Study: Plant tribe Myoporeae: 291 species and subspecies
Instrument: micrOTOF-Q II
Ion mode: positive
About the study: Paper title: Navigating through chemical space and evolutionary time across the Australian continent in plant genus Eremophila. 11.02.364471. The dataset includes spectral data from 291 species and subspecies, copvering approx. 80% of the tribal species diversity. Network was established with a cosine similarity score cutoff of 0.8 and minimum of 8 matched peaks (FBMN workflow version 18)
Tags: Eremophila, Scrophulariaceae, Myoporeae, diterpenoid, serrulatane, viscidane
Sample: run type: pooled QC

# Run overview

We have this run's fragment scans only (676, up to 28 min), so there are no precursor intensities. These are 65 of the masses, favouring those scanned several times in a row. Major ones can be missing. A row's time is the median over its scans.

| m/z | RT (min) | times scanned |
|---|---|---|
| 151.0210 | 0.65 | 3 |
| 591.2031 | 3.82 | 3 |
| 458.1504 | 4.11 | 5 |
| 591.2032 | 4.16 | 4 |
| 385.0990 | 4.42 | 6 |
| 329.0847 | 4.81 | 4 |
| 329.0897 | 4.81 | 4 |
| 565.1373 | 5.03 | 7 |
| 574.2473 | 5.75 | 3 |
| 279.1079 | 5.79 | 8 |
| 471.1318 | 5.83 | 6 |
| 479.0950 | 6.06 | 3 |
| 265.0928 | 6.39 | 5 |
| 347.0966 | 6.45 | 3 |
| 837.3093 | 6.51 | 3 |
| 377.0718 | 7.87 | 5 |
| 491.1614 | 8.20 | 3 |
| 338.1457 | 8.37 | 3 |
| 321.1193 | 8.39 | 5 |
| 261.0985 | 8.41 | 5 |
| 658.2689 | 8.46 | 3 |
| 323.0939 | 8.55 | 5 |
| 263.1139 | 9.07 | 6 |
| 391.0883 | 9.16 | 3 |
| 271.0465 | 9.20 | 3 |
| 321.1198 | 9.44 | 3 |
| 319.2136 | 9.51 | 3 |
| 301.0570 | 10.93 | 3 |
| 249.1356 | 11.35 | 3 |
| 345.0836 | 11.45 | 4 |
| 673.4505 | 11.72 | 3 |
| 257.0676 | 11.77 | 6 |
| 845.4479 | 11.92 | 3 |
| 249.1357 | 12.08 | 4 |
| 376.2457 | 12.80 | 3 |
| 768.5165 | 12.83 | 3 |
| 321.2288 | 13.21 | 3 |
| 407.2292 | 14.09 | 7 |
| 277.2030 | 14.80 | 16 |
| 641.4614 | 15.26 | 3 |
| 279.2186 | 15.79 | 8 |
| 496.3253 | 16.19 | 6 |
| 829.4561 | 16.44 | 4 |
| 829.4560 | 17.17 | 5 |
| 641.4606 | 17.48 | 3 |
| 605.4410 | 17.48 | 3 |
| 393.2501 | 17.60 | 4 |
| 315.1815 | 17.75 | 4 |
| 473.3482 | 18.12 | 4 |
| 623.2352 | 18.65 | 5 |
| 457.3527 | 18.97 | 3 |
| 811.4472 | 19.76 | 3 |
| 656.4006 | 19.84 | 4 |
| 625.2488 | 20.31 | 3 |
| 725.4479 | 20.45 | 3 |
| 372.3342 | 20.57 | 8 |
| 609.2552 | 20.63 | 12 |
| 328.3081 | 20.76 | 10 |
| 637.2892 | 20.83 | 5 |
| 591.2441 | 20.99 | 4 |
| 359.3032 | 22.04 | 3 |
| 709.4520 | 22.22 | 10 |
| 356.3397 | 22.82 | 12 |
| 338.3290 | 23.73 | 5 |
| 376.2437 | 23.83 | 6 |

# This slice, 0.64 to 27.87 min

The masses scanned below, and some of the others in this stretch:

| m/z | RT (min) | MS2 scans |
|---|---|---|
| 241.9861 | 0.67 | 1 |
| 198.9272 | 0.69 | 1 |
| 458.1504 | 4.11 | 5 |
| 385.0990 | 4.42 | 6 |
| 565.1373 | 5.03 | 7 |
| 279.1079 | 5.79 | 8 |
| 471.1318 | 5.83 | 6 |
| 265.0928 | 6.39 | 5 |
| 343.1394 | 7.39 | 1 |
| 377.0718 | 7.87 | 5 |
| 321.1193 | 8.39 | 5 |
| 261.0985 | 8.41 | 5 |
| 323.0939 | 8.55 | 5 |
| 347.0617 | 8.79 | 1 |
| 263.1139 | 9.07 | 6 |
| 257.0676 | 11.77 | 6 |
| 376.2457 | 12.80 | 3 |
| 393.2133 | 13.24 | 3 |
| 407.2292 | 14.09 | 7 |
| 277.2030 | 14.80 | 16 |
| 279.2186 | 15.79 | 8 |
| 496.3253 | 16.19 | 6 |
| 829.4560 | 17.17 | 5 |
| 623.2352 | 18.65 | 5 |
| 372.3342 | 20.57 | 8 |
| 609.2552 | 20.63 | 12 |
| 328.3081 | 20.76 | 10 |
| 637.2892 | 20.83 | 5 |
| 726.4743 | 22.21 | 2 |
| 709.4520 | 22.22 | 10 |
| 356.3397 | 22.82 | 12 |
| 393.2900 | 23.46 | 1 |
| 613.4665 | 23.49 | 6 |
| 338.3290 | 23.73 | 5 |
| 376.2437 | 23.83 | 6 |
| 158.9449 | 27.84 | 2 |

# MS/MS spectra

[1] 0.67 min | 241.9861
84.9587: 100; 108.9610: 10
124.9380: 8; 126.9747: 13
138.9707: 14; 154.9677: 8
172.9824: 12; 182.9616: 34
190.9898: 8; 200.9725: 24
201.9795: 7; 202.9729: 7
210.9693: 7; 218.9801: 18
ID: Reads as inorganic or metal-containing ion.

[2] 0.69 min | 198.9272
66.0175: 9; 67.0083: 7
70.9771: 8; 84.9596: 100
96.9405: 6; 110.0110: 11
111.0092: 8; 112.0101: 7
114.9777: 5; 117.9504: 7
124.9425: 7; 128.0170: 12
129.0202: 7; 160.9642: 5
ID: Reads as inorganic or metal-containing ion. This scan alone may not settle the call.

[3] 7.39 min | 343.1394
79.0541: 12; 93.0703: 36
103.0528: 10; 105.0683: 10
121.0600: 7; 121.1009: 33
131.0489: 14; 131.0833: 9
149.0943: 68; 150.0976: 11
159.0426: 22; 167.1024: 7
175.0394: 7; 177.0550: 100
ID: Ion formula probably C16H23O8+.
Fragment ions:
- 79.0541 C6H7+
- 93.0703 C7H9+
- 103.0528 C8H7+
- 105.0683 C8H9+
- 121.1009 C9H13+
- 131.0489 C9H7O+
- 149.0943 C10H13O+
- 159.0426 C10H7O2+
- 175.0394 C10H7O3+
- 177.0550 C10H9O3+

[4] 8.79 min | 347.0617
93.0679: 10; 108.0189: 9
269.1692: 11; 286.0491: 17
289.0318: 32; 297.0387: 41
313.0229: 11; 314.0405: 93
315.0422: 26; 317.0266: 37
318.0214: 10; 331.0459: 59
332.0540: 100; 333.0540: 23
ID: Reads as metal adduct ion. This scan alone may not settle the call.

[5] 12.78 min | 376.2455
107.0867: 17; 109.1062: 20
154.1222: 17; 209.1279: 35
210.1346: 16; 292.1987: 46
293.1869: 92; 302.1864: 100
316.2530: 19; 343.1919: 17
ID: Ion formula probably C22H34NO4+. This scan alone may not settle the call.
Fragment ions:
- 107.0867 C8H11+
- 154.1222 C9H16NO+
- 293.1869 C21H25O+

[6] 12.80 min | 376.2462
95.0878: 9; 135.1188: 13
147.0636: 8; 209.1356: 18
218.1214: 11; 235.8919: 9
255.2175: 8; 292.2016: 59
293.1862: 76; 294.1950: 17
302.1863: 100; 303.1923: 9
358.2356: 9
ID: Ion formula probably C22H34NO4+. This scan alone may not settle the call.
Fragment ions:
- 147.0636 C6H11O4+
- 293.1862 C21H25O+
- 358.2356 C22H32NO3+ (H2O lost)

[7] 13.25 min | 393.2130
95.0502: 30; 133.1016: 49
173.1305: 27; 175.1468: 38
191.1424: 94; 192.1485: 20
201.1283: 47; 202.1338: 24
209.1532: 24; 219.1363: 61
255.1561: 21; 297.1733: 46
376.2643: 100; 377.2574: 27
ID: Ion formula probably C24H29N2O3+. This spectrum alone may not be enough to confirm it.
Structure candidates for C24H28N2O3 [M+H]+, most likely first:
- Alternarizine A, CC(C)=CCOc1ccc(CC2NC(=O)C(Cc3ccccc3)N(C)C2=O)cc1 44%
- not listed 56%
Fragment ions:
- 95.0502 C6H7O+
- 133.1016 C10H13+
- 173.1305 C13H17+
- 175.1468 C13H19+
- 191.1424 C13H19O+
- 201.1283 C14H17O+
- 209.1532 C13H21O2+
- 219.1363 C14H19O2+

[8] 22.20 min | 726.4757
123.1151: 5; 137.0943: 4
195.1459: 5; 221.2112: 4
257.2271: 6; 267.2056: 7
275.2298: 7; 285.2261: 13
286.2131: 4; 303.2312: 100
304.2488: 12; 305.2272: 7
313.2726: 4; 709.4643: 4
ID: A weak lead: PE 34:4;O2, C39H70NO10P, [M+H-H2O]+.
Fragment ions:
- 123.1151 C9H15+
- 137.0943 C9H13O+
- 257.2271 C19H29+
- 267.2056 C13H32O3P+
- 303.2312 C20H31O2+
- 304.2488 C16H34NO4+
- 313.2726 C19H37O3+

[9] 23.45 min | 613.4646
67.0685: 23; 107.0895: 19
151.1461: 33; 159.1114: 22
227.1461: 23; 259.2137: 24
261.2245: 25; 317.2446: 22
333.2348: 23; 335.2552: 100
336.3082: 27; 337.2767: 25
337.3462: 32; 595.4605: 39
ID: Ion formula probably C35H65O8+. This scan alone may not settle the call.
Structure candidates for C35H64O8 [M+H]+, most likely first:
- Annomuricin B, CCCCCCCCCCCCC(O)C1CCC(C(O)CCCC(O)C(O)CCCCCC(O)CC2=CC(C)OC2=O)O1 24%
- CCCCCCCCCCCCC(O)C1CCC(C(O)CCCCC(O)CCCCCC(O)CC2=CC(C)(O)OC2=O)O1 12%
- CCCCCCCCC(O)C(O)CCC(O)C1CCC(C(O)CCCCCCCCCCC(O)CC2=CC(C)OC2=O)O1 3%
- not listed 61%
Fragment ions:
- 151.1461 C11H19+
- 317.2446 C21H33O2+
- 335.2552 C21H35O3+
- 337.2767 C21H37O3+
- 337.3462 C23H45O+
- 595.4605 C35H63O7+ (H2O lost)

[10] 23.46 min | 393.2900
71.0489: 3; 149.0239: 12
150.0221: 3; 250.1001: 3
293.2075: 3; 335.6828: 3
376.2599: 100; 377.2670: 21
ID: Ion formula probably C21H37N4O3+.
Structure candidates for C21H33N3O3 [M+NH4]+, most likely first:
- CC(C)(C)C(=O)Nc1cc(NC(=O)C(C)(C)C)cc(NC(=O)C(C)(C)C)c1 25%
- not listed 75%
Fragment ions:
- 149.0239 C8H5O3+
- 376.2599 C21H34N3O3+ (NH3 lost)

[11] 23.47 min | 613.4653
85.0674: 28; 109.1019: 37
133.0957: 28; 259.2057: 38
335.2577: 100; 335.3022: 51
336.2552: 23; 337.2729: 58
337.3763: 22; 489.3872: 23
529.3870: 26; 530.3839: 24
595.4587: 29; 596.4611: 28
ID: C35H65O8+; most likely C35H64O8 as [M+H]+. No structure assigned. This scan alone may not settle the call.
Structure candidates for C35H64O8 [M+H]+, most likely first:
- Annomuricin B, CCCCCCCCCCCCC(O)C1CCC(C(O)CCCC(O)C(O)CCCCCC(O)CC2=CC(C)OC2=O)O1 28%
- not listed 72%
Fragment ions:
- 109.1019 C8H13+
- 259.2057 C18H27O+
- 335.2577 C21H35O3+
- 337.2729 C21H37O3+
- 529.3870 C33H53O5+
- 595.4587 C35H63O7+ (H2O lost)

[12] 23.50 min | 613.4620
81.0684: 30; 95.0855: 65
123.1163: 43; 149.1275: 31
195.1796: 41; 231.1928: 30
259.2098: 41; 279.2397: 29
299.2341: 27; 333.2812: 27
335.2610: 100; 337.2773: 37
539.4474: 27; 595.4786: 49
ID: Ion formula probably C35H65O8+. This scan alone may not settle the call.
Structure candidates for C35H64O8 [M+H]+, most likely first:
- Annomuricin B, CCCCCCCCCCCCC(O)C1CCC(C(O)CCCC(O)C(O)CCCCCC(O)CC2=CC(C)OC2=O)O1 24%
- CCCCCCCCCCCCC(O)C1CCC(C(O)CCCCC(O)CCCCCC(O)CC2=CC(C)(O)OC2=O)O1 12%
- CCCCCCCCC(O)C(O)CCC(O)C1CCC(C(O)CCCCCCCCCCC(O)CC2=CC(C)OC2=O)O1 3%
- not listed 61%
Fragment ions:
- 81.0684 C6H9+
- 95.0855 C7H11+
- 123.1163 C9H15+
- 231.1928 C13H27O3+
- 299.2341 C21H31O+
- 333.2812 C22H37O2+
- 335.2610 C21H35O3+
- 337.2773 C21H37O3+

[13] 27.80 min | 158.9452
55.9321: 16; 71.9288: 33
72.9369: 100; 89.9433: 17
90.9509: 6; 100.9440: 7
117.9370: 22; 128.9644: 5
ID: Reads as inorganic or metal-containing ion.

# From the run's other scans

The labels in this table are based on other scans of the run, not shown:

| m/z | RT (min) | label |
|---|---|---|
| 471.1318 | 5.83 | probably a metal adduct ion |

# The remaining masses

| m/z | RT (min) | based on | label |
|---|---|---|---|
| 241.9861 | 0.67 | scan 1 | probably an inorganic or metal-containing ion |
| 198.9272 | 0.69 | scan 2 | probably an inorganic or metal-containing ion |
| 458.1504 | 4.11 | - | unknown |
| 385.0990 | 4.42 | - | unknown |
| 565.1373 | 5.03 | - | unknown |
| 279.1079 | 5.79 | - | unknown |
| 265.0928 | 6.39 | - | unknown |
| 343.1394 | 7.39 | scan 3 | tentatively C16H23O8+ |
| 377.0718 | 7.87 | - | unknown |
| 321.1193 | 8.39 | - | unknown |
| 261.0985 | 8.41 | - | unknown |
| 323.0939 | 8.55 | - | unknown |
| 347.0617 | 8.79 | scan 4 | probably a metal adduct ion |
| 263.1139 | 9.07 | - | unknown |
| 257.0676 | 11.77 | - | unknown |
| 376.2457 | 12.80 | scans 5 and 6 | tentatively C22H34NO4+ |
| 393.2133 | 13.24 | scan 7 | tentatively C24H29N2O3+ |
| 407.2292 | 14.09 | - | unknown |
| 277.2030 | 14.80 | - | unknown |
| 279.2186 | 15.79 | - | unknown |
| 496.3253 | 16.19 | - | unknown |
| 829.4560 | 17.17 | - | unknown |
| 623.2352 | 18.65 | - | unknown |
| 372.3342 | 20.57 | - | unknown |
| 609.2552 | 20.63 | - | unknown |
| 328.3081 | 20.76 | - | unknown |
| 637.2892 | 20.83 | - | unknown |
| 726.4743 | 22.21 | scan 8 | tentatively PE 34:4;O2, C39H70NO10P [M+H-H2O]+ |
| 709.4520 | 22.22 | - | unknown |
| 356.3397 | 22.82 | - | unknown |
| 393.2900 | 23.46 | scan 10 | tentatively C21H37N4O3+ |
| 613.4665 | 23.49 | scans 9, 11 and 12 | probably C35H64O8 [M+H]+ |
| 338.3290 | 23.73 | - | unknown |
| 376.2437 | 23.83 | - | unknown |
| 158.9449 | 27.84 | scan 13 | probably an inorganic or metal-containing ion |